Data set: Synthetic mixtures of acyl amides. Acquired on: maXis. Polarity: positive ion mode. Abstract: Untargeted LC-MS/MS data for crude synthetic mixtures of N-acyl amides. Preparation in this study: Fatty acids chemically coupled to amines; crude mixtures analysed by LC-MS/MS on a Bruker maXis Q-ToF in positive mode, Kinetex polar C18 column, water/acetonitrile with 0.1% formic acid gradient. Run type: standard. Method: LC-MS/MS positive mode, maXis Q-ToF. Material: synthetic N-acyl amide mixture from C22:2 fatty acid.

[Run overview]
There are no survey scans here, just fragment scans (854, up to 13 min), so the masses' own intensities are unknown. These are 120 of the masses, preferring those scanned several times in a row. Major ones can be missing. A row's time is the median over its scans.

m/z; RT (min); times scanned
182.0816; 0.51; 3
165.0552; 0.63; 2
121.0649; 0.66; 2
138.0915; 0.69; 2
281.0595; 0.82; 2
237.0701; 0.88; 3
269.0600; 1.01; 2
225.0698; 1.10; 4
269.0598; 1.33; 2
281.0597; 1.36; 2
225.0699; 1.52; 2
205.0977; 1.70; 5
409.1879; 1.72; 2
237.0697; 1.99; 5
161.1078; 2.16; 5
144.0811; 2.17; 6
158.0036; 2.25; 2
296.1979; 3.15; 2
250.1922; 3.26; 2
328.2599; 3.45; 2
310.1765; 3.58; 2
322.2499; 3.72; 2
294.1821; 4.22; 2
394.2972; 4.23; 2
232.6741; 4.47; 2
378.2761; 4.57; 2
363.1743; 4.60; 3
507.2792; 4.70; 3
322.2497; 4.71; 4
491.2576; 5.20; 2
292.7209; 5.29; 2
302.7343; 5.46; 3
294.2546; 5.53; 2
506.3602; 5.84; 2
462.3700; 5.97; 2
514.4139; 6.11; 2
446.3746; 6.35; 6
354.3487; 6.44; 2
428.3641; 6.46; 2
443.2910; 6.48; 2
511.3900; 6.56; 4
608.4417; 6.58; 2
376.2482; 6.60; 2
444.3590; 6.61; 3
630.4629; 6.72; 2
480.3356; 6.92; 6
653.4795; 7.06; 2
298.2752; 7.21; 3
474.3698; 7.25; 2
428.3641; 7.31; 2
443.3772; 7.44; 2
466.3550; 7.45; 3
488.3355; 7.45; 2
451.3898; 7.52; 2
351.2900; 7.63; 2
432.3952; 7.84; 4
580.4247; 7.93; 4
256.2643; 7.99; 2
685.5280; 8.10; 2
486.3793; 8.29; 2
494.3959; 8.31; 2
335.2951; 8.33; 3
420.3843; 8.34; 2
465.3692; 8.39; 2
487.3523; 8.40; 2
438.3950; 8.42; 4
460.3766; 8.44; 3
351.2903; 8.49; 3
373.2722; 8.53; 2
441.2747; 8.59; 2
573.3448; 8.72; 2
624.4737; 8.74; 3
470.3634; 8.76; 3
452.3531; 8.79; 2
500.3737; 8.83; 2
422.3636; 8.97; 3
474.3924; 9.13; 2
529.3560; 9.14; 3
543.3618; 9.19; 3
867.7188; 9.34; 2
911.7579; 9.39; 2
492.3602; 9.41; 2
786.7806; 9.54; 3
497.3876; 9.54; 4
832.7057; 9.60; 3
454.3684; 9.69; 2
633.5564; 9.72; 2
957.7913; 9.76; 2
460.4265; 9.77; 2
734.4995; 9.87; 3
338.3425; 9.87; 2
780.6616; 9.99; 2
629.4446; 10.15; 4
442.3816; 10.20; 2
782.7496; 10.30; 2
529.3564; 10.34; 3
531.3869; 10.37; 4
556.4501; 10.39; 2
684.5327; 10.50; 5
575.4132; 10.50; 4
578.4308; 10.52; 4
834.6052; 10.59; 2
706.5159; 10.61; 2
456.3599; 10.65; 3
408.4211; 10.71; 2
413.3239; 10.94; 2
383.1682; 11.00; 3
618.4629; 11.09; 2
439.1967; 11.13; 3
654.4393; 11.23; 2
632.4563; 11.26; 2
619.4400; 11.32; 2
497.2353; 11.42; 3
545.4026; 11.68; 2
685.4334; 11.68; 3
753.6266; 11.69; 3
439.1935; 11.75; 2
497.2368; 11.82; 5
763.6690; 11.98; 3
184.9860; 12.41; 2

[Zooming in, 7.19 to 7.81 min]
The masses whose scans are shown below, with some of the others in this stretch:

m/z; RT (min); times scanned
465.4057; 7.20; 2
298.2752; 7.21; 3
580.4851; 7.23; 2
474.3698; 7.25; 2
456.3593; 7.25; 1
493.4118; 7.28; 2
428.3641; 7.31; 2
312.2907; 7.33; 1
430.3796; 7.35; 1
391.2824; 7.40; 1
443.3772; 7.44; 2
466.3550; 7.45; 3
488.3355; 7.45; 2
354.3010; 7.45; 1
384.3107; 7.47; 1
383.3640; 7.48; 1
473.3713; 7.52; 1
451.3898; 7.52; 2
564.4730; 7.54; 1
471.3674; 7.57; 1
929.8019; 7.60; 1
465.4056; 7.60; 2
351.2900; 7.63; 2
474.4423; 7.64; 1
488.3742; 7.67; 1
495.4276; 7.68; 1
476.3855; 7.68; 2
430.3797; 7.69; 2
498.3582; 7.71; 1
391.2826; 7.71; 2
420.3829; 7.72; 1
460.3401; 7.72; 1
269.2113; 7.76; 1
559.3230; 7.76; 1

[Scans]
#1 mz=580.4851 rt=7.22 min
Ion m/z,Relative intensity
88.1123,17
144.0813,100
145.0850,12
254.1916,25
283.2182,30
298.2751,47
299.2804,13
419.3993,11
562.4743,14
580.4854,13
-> Precursor loses H2O to 562.4743. Formula candidates: C37H62N3O2+ 0.54. Top candidate: [M+H]+ of C37H61N3O2. Under C37H62N3O2+: peaks explained: 562.4743 C37H60N3O+, 419.3993 C27H51N2O+, 298.2751 C18H36NO2+, 283.2182 C19H27N2+, 254.1916 C18H24N+, 88.1123 C5H14N+. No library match.

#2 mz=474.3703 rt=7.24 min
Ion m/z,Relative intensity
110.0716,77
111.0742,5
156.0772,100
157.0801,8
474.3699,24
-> Likely formula C28H47N3O3 ([M+H]+, ion C28H48N3O3+). Likely class: Carboxylic acids and derivatives.
Annotated peaks:
- 110.0716 C5H8N3+
- 156.0772 C6H10N3O2+
- 474.3699 precursor
Candidates for C28H47N3O3 [M+H]+, with the chance of each:
- CCCCCCC=CCC=CCCCCCCCCCCC(=O)NC(Cc1ncc[nH]1)C(=O)O (in silico) (0.12)
- not listed (0.88)

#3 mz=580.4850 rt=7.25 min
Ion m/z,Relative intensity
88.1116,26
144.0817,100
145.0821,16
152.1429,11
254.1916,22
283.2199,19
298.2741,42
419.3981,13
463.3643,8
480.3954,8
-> Formula candidates: C37H62N3O2+ 0.59. Top candidate: [M+H]+ of C37H61N3O2. Under C37H62N3O2+: peaks explained: 480.3954 C31H50N3O+, 298.2741 C18H36NO2+, 254.1916 C18H24N+, 152.1429 C10H18N+, 88.1116 C5H14N+. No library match.

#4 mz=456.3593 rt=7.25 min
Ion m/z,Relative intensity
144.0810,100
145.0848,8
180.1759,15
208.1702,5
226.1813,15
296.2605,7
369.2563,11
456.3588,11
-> Best ion formula, uncertain: C28H46N3O2+.
Annotated peaks:
- 180.1759 C12H22N+
- 208.1702 C13H22NO+
- 226.1813 C13H24NO2+
- 456.3588 precursor
Candidates for C28H45N3O2 [M+H]+, with the chance of each:
- CCCCCNC(=O)CCCCCCCCCCCC(=O)NCCc1c[nH]c2ccccc12 (in silico) (0.13)
- not listed (0.87)

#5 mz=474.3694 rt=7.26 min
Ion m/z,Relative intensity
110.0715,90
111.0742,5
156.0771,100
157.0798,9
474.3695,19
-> The ion is C28H48N3O3+. Likely class: Carboxylic acids and derivatives.
Annotated peaks:
- 110.0715 C5H8N3+
- 156.0771 C6H10N3O2+
- 474.3695 precursor

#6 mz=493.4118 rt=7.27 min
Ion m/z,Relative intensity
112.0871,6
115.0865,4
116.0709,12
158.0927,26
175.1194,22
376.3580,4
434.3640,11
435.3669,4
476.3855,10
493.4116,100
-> Likely formula C28H52N4O3 ([M+H]+, ion C28H53N4O3+). Likely class: Carboxylic acids and derivatives.
Annotated peaks:
- 112.0871 C5H10N3+
- 115.0865 C5H11N2O+
- 116.0709 C5H10NO2+
- 158.0927 C6H12N3O2+
- 175.1194 C6H15N4O2+
- 376.3580 C25H46NO+
- 434.3640 C27H48NO3+
- 476.3855 C28H50N3O3+
- 493.4116 precursor

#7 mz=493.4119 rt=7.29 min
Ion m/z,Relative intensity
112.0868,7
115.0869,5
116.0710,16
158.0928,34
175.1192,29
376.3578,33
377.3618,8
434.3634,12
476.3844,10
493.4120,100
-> Likely formula C28H52N4O3 ([M+H]+, ion C28H53N4O3+). Likely class: Carboxylic acids and derivatives.
Annotated peaks:
- 112.0868 C5H10N3+
- 115.0869 C5H11N2O+
- 116.0710 C5H10NO2+
- 158.0928 C6H12N3O2+
- 175.1192 C6H15N4O2+
- 376.3578 C25H46NO+
- 434.3634 C27H48NO3+
- 476.3844 C28H50N3O3+
- 493.4120 precursor

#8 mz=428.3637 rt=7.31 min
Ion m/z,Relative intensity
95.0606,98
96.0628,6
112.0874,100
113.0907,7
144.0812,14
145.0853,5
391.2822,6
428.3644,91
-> Likely formula C27H45N3O ([M+H]+, ion C27H46N3O+). Likely class: Fatty Acyls.
Annotated peaks:
- 95.0606 C5H7N2+
- 112.0874 C5H10N3+
- 428.3644 precursor

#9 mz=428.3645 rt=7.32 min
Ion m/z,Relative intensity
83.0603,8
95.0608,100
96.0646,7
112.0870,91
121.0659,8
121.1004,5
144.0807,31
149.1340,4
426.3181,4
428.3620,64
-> Likely formula C27H45N3O ([M+H]+, ion C27H46N3O+). Likely class: Fatty Acyls.
Annotated peaks:
- 83.0603 C4H7N2+
- 95.0608 C5H7N2+
- 112.0870 C5H10N3+
- 121.0659 C8H9O+
- 428.3620 precursor

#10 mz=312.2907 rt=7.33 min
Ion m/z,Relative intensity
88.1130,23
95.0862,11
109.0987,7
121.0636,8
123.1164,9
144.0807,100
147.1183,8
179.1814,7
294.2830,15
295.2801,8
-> The ion is C19H38NO2+.

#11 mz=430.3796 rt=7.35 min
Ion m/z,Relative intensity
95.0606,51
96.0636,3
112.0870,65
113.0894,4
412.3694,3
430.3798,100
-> The ion is C27H48N3O+. Likely class: Fatty Acyls.
Annotated peaks:
- 95.0606 C5H7N2+
- 112.0870 C5H10N3+
- 412.3694 C27H46N3+
- 430.3798 precursor

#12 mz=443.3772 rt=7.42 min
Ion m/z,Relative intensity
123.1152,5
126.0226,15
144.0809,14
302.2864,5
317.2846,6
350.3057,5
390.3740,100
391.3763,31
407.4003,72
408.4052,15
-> Precursor loses HCl to 407.4003. No formula scored well. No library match.

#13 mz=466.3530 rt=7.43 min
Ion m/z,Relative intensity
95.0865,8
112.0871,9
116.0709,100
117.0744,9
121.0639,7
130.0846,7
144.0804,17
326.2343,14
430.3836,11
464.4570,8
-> The ion is C27H48NO5+.
Annotated peaks:
- 95.0865 C7H11+
- 116.0709 C5H10NO2+
- 326.2343 C18H32NO4+

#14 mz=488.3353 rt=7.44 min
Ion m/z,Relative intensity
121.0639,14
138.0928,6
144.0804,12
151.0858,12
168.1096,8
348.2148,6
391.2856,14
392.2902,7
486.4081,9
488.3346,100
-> The ion is C27H47NNaO5+. Another ion of the same compound would help confirm this.

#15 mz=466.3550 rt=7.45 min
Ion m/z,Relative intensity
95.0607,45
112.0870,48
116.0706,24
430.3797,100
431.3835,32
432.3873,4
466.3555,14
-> The ion is C27H48NO5+. A better scan would help confirm this. Much of the strong signal is not assigned to this ion.

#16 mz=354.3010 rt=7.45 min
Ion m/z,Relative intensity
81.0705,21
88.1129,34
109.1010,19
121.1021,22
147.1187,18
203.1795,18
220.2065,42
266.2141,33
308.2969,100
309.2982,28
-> The ion is C21H40NO3+.

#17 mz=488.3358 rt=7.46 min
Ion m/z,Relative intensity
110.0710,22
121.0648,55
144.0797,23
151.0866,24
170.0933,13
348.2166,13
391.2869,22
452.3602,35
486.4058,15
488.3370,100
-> The ion is C27H47NNaO5+. Another ion of the same compound would help confirm this.

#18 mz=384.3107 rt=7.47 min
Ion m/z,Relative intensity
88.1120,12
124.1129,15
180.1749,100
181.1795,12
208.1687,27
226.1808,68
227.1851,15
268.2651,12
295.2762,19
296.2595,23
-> Best ion formula, uncertain: C22H42NO4+.
Annotated peaks:
- 88.1120 C5H14N+
- 124.1129 C8H14N+
- 180.1749 C12H22N+
- 226.1808 C13H24NO2+
- 268.2651 C17H34NO+
- 296.2595 C18H34NO2+

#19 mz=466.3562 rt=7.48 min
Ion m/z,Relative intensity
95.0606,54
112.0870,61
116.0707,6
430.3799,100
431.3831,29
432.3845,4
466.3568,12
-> Precursor loses HCl to 430.3799. By mass alone: 116.0707 C5H10NO2+, 112.0870 C5H10N3+, 95.0606 C5H7N2+. No formula scored well. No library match.

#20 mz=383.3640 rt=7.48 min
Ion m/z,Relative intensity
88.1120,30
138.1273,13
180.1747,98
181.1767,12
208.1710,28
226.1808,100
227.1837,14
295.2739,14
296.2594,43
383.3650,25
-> Best ion formula, uncertain: C23H47N2O2+.
Annotated peaks:
- 88.1120 C5H14N+
- 138.1273 C9H16N+
- 180.1747 C12H22N+
- 226.1808 C13H24NO2+
- 295.2739 C18H35N2O+
- 296.2594 C18H34NO2+
- 383.3650 precursor

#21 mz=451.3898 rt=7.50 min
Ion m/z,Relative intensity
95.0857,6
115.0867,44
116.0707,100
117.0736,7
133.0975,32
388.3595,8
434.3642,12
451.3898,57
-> Likely formula C27H50N2O3 ([M+H]+, ion C27H51N2O3+). Likely class: Carboxylic acids and derivatives.
Annotated peaks:
- 95.0857 C7H11+
- 115.0867 C5H11N2O+
- 116.0707 C5H10NO2+
- 133.0975 C5H13N2O2+
- 388.3595 C26H46NO+
- 434.3642 C27H48NO3+
- 451.3898 precursor

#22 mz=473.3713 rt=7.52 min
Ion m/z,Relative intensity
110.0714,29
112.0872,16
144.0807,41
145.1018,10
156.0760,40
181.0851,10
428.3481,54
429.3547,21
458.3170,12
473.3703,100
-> Comes out with scan 21, and the two masses fit one molecule, C27H50N2O3, as [M+H]+ there and [M+Na]+ here. So this ion is probably C27H50N2NaO3+.

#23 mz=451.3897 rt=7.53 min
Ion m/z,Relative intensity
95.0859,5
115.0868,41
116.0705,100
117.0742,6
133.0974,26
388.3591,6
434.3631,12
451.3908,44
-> Likely formula C27H50N2O3 ([M+H]+, ion C27H51N2O3+). Likely class: Carboxylic acids and derivatives.
Annotated peaks:
- 95.0859 C7H11+
- 115.0868 C5H11N2O+
- 116.0705 C5H10NO2+
- 133.0974 C5H13N2O2+
- 388.3591 C26H46NO+
- 434.3631 C27H48NO3+
- 451.3908 precursor

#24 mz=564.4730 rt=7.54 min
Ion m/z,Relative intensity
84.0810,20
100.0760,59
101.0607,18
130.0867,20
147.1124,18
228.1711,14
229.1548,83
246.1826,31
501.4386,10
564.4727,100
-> Likely formula C33H61N3O4 ([M+H]+, ion C33H62N3O4+). Likely class: Carboxylic acids and derivatives.
Annotated peaks:
- 84.0810 C5H10N+
- 100.0760 C5H10NO+
- 101.0607 C5H9O2+
- 130.0867 C6H12NO2+
- 147.1124 C6H15N2O2+
- 228.1711 C11H22N3O2+
- 229.1548 C11H21N2O3+
- 564.4727 precursor

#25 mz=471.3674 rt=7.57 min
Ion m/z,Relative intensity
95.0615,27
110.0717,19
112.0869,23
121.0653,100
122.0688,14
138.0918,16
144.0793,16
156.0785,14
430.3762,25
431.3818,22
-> By mass alone: 138.0918 C8H12NO+, 121.0653 C8H9O+, 112.0869 C5H10N3+, 110.0717 C5H8N3+. No formula scored well. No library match.

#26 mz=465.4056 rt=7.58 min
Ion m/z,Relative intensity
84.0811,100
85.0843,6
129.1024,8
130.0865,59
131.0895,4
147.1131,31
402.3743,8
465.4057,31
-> The ion is C28H53N2O3+. Likely class: Carboxylic acids and derivatives.
Annotated peaks:
- 84.0811 C5H10N+
- 129.1024 C6H13N2O+
- 130.0865 C6H12NO2+
- 147.1131 C6H15N2O2+
- 402.3743 C27H48NO+
- 465.4057 precursor

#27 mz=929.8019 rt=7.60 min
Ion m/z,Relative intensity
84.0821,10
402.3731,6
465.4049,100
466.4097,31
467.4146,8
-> Best ion formula, uncertain: C56H105N4O6+. Another ion of the same compound would help confirm this.
Annotated peaks:
- 402.3731 C27H48NO+
- 465.4049 C28H53N2O3+

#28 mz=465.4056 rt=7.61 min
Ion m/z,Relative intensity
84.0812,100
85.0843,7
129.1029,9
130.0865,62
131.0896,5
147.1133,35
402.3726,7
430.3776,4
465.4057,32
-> The ion is C28H53N2O3+. Likely class: Carboxylic acids and derivatives.
Annotated peaks:
- 84.0812 C5H10N+
- 129.1029 C6H13N2O+
- 130.0865 C6H12NO2+
- 147.1133 C6H15N2O2+
- 402.3726 C27H48NO+
- 465.4057 precursor

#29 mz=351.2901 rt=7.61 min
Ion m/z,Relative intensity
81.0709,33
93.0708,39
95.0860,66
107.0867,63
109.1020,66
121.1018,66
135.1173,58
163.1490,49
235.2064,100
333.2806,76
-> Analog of FA 18:3;O; mass difference +56.0626, +C4H8. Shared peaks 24, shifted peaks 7. Formula C22H38O3, [M+H]+. Treat the relationship as a lead only.
Annotated peaks:
- 81.0709 C6H9+
- 93.0708 C7H9+
- 95.0860 C7H11+
- 107.0867 C8H11+
- 109.1020 C8H13+
- 121.1018 C9H13+
- 135.1173 C10H15+
- 163.1490 C12H19+
- 235.2064 C16H27O+
- 333.2806 C22H37O2+

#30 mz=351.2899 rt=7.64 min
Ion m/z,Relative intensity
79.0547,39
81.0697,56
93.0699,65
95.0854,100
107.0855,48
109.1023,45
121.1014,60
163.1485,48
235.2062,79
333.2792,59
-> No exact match. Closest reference: FA 18:1;O2 ([M+H-H2O]+ 297.2424), shifted by +54.0470 (+C4H6). 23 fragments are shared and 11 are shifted. That gives C22H39O3+. The formula is firmer than the structure.
Annotated peaks:
- 79.0547 C6H7+
- 81.0697 C6H9+
- 93.0699 C7H9+
- 95.0854 C7H11+
- 107.0855 C8H11+
- 109.1023 C8H13+
- 121.1014 C9H13+
- 163.1485 C12H19+
- 333.2792 C22H37O2+

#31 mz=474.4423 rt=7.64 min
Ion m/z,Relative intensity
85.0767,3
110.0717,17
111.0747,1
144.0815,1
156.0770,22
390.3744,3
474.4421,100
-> By mass alone: 156.0770 C6H10N3O2+, 85.0767 C4H9N2+. No formula scored well. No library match.

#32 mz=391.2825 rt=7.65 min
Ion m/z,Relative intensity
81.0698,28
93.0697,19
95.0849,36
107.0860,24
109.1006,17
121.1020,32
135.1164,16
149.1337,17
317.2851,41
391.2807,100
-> Best ion formula, uncertain: C22H40NaO4+.
Annotated peaks:
- 81.0698 C6H9+
- 93.0697 C7H9+
- 95.0849 C7H11+
- 107.0860 C8H11+
- 109.1006 C8H13+
- 121.1020 C9H13+
- 135.1164 C10H15+
- 149.1337 C11H17+
- 317.2851 C22H37O+
- 391.2807 precursor

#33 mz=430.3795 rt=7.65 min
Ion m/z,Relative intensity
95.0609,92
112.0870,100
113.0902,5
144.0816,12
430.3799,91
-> Likely formula C27H47N3O ([M+H]+, ion C27H48N3O+). Likely class: Fatty Acyls.
Annotated peaks:
- 95.0609 C5H7N2+
- 112.0870 C5H10N3+
- 430.3799 precursor
Candidates for C27H47N3O [M+H]+, with the chance of each:
- CCCCCCC=CCC=CCCCCCCCCCCC(=O)NCCc1ncc[nH]1 (in silico) (0.11)
- not listed (0.89)

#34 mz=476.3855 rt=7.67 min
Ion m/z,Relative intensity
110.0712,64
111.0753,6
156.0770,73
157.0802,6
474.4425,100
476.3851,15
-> Likely formula C28H49N3O3 ([M+H]+, ion C28H50N3O3+). Likely class: Carboxylic acids and derivatives.
Annotated peaks:
- 110.0712 C5H8N3+
- 156.0770 C6H10N3O2+
- 476.3851 precursor
Candidates for C28H49N3O3 [M+H]+, with the chance of each:
- CCCCCCCCCCC=CCCCCCCCCCC(=O)NC(Cc1ncc[nH]1)C(=O)O (in silico) (0.12)
- not listed (0.88)

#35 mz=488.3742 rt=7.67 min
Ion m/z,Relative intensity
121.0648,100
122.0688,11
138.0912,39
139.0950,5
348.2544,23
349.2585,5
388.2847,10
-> The ion is C30H50NO4+.
Annotated peaks:
- 121.0648 C8H9O+
- 138.0912 C8H12NO+
- 348.2544 C21H34NO3+
- 388.2847 C24H38NO3+

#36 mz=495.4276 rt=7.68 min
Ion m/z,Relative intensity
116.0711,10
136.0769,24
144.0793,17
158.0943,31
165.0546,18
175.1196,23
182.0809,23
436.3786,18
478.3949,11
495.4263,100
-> Likely formula C28H54N4O3 ([M+H]+, ion C28H55N4O3+). Likely class: Carboxylic acids and derivatives.
Annotated peaks:
- 116.0711 C5H10NO2+
- 136.0769 C8H10NO+
- 165.0546 C9H9O3+
- 175.1196 C6H15N4O2+
- 182.0809 C9H12NO3+
- 436.3786 C27H50NO3+
- 495.4263 precursor

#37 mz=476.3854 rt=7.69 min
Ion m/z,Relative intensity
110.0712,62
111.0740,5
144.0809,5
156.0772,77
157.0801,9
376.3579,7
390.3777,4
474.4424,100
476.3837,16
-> Likely formula C28H49N3O3 ([M+H]+, ion C28H50N3O3+). Likely class: Carboxylic acids and derivatives.
Annotated peaks:
- 110.0712 C5H8N3+
- 156.0772 C6H10N3O2+
- 376.3579 C25H46NO+
- 476.3837 precursor
Candidates for C28H49N3O3 [M+H]+, with the chance of each:
- CCCCCCCCCCC=CCCCCCCCCCC(=O)NC(Cc1ncc[nH]1)C(=O)O (in silico) (0.12)
- not listed (0.88)

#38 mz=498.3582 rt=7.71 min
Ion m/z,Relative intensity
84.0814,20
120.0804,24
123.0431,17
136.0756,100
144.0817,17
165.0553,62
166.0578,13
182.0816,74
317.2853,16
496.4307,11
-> Likely formula C31H47NO4 ([M+H]+, ion C31H48NO4+). Likely class: Carboxylic acids and derivatives.
Annotated peaks:
- 84.0814 C5H10N+
- 120.0804 C8H10N+
- 136.0756 C8H10NO+
- 165.0553 C9H9O3+
- 182.0816 C9H12NO3+
- 317.2853 C22H37O+

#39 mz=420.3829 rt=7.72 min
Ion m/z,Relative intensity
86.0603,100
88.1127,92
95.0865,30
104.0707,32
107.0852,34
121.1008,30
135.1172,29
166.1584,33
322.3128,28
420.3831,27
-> Best ion formula, uncertain: C27H50NO2+.
Annotated peaks:
- 86.0603 C4H8NO+
- 88.1127 C5H14N+
- 95.0865 C7H11+
- 104.0707 C4H10NO2+
- 107.0852 C8H11+
- 121.1008 C9H13+
- 135.1172 C10H15+
- 166.1584 C11H20N+
- 420.3831 precursor
Candidates for C27H46O2 [M+NH4]+, with the chance of each:
- 25-Hydroxycholesterol, CC(CCCC(C)(C)O)C1CCC2C3CC=C4CC(O)CCC4(C)C3CCC12C (0.28)
- 26-hydroxycholesterol, CC(CO)CCCC(C)C1CCC2C3CC=C4CC(O)CCC4(C)C3CCC12C (0.06)
- cholest-5-ene-3beta,24-diol, CC(C)C(O)CCC(C)C1CCC2C3CC=C4CC(O)CCC4(C)C3CCC12C (0.06)
- not listed (0.60)

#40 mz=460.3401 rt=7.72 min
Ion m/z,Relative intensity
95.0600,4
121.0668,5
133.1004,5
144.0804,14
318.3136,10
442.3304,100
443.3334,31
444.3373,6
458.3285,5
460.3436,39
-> Best ion formula, uncertain: C26H47NNaO4+.
Annotated peaks:
- 318.3136 C20H41NNa+
- 442.3304 C26H45NNaO3+
- 460.3436 precursor

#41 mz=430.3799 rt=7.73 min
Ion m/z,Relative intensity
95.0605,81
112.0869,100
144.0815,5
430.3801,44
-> Likely formula C27H47N3O ([M+H]+, ion C27H48N3O+). Likely class: Fatty Acyls.
Annotated peaks:
- 95.0605 C5H7N2+
- 112.0869 C5H10N3+
- 430.3801 precursor
Candidates for C27H47N3O [M+H]+, with the chance of each:
- CCCCCCC=CCC=CCCCCCCCCCCC(=O)NCCc1ncc[nH]1 (in silico) (0.11)
- not listed (0.89)

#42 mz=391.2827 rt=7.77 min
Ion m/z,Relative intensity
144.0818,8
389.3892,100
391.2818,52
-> Best ion formula, uncertain: C22H40NaO4+. A better scan would help confirm this. Much of the strong signal is not assigned to this ion.

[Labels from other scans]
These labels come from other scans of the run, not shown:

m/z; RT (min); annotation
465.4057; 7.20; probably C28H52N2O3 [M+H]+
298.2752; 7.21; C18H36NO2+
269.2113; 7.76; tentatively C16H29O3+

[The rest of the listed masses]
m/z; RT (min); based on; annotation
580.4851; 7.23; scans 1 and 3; no label
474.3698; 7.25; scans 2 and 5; probably C28H47N3O3 [M+H]+
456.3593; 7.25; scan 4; tentatively C28H46N3O2+
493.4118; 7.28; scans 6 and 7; probably C28H52N4O3 [M+H]+
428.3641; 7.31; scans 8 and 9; probably C27H45N3O [M+H]+
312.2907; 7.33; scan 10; probably C19H38NO2+
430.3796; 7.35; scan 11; C27H48N3O+
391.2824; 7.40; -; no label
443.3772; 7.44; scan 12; no label
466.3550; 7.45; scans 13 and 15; C27H48NO5+
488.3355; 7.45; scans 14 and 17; probably C27H47NNaO5+
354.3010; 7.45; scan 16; probably C21H40NO3+
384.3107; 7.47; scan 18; tentatively C22H42NO4+
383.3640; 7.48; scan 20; tentatively C23H47N2O2+
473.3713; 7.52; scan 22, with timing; probably [M+Na]+ of the molecule that gives 451.3898 (C27H50N2O3)
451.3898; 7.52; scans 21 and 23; probably C27H50N2O3 [M+H]+
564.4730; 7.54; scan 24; probably C33H61N3O4 [M+H]+
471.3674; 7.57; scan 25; no label
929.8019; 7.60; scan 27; tentatively C56H105N4O6+
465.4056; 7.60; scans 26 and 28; C28H53N2O3+
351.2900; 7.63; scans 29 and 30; probably C22H38O3 [M+H]+
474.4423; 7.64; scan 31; no label
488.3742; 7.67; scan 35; C30H50NO4+
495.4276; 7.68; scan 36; probably C28H54N4O3 [M+H]+
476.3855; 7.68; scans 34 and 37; probably C28H49N3O3 [M+H]+
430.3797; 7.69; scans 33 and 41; probably C27H47N3O [M+H]+
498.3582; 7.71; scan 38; probably C31H47NO4 [M+H]+
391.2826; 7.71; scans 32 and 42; tentatively C22H40NaO4+
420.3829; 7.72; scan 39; tentatively C27H50NO2+
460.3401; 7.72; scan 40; tentatively C26H47NNaO4+
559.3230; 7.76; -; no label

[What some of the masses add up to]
- At 7.52 min, 2 masses probably come from one molecule, C27H50N2O3: 451.3898 [M+H]+ and 473.3713 [M+Na]+.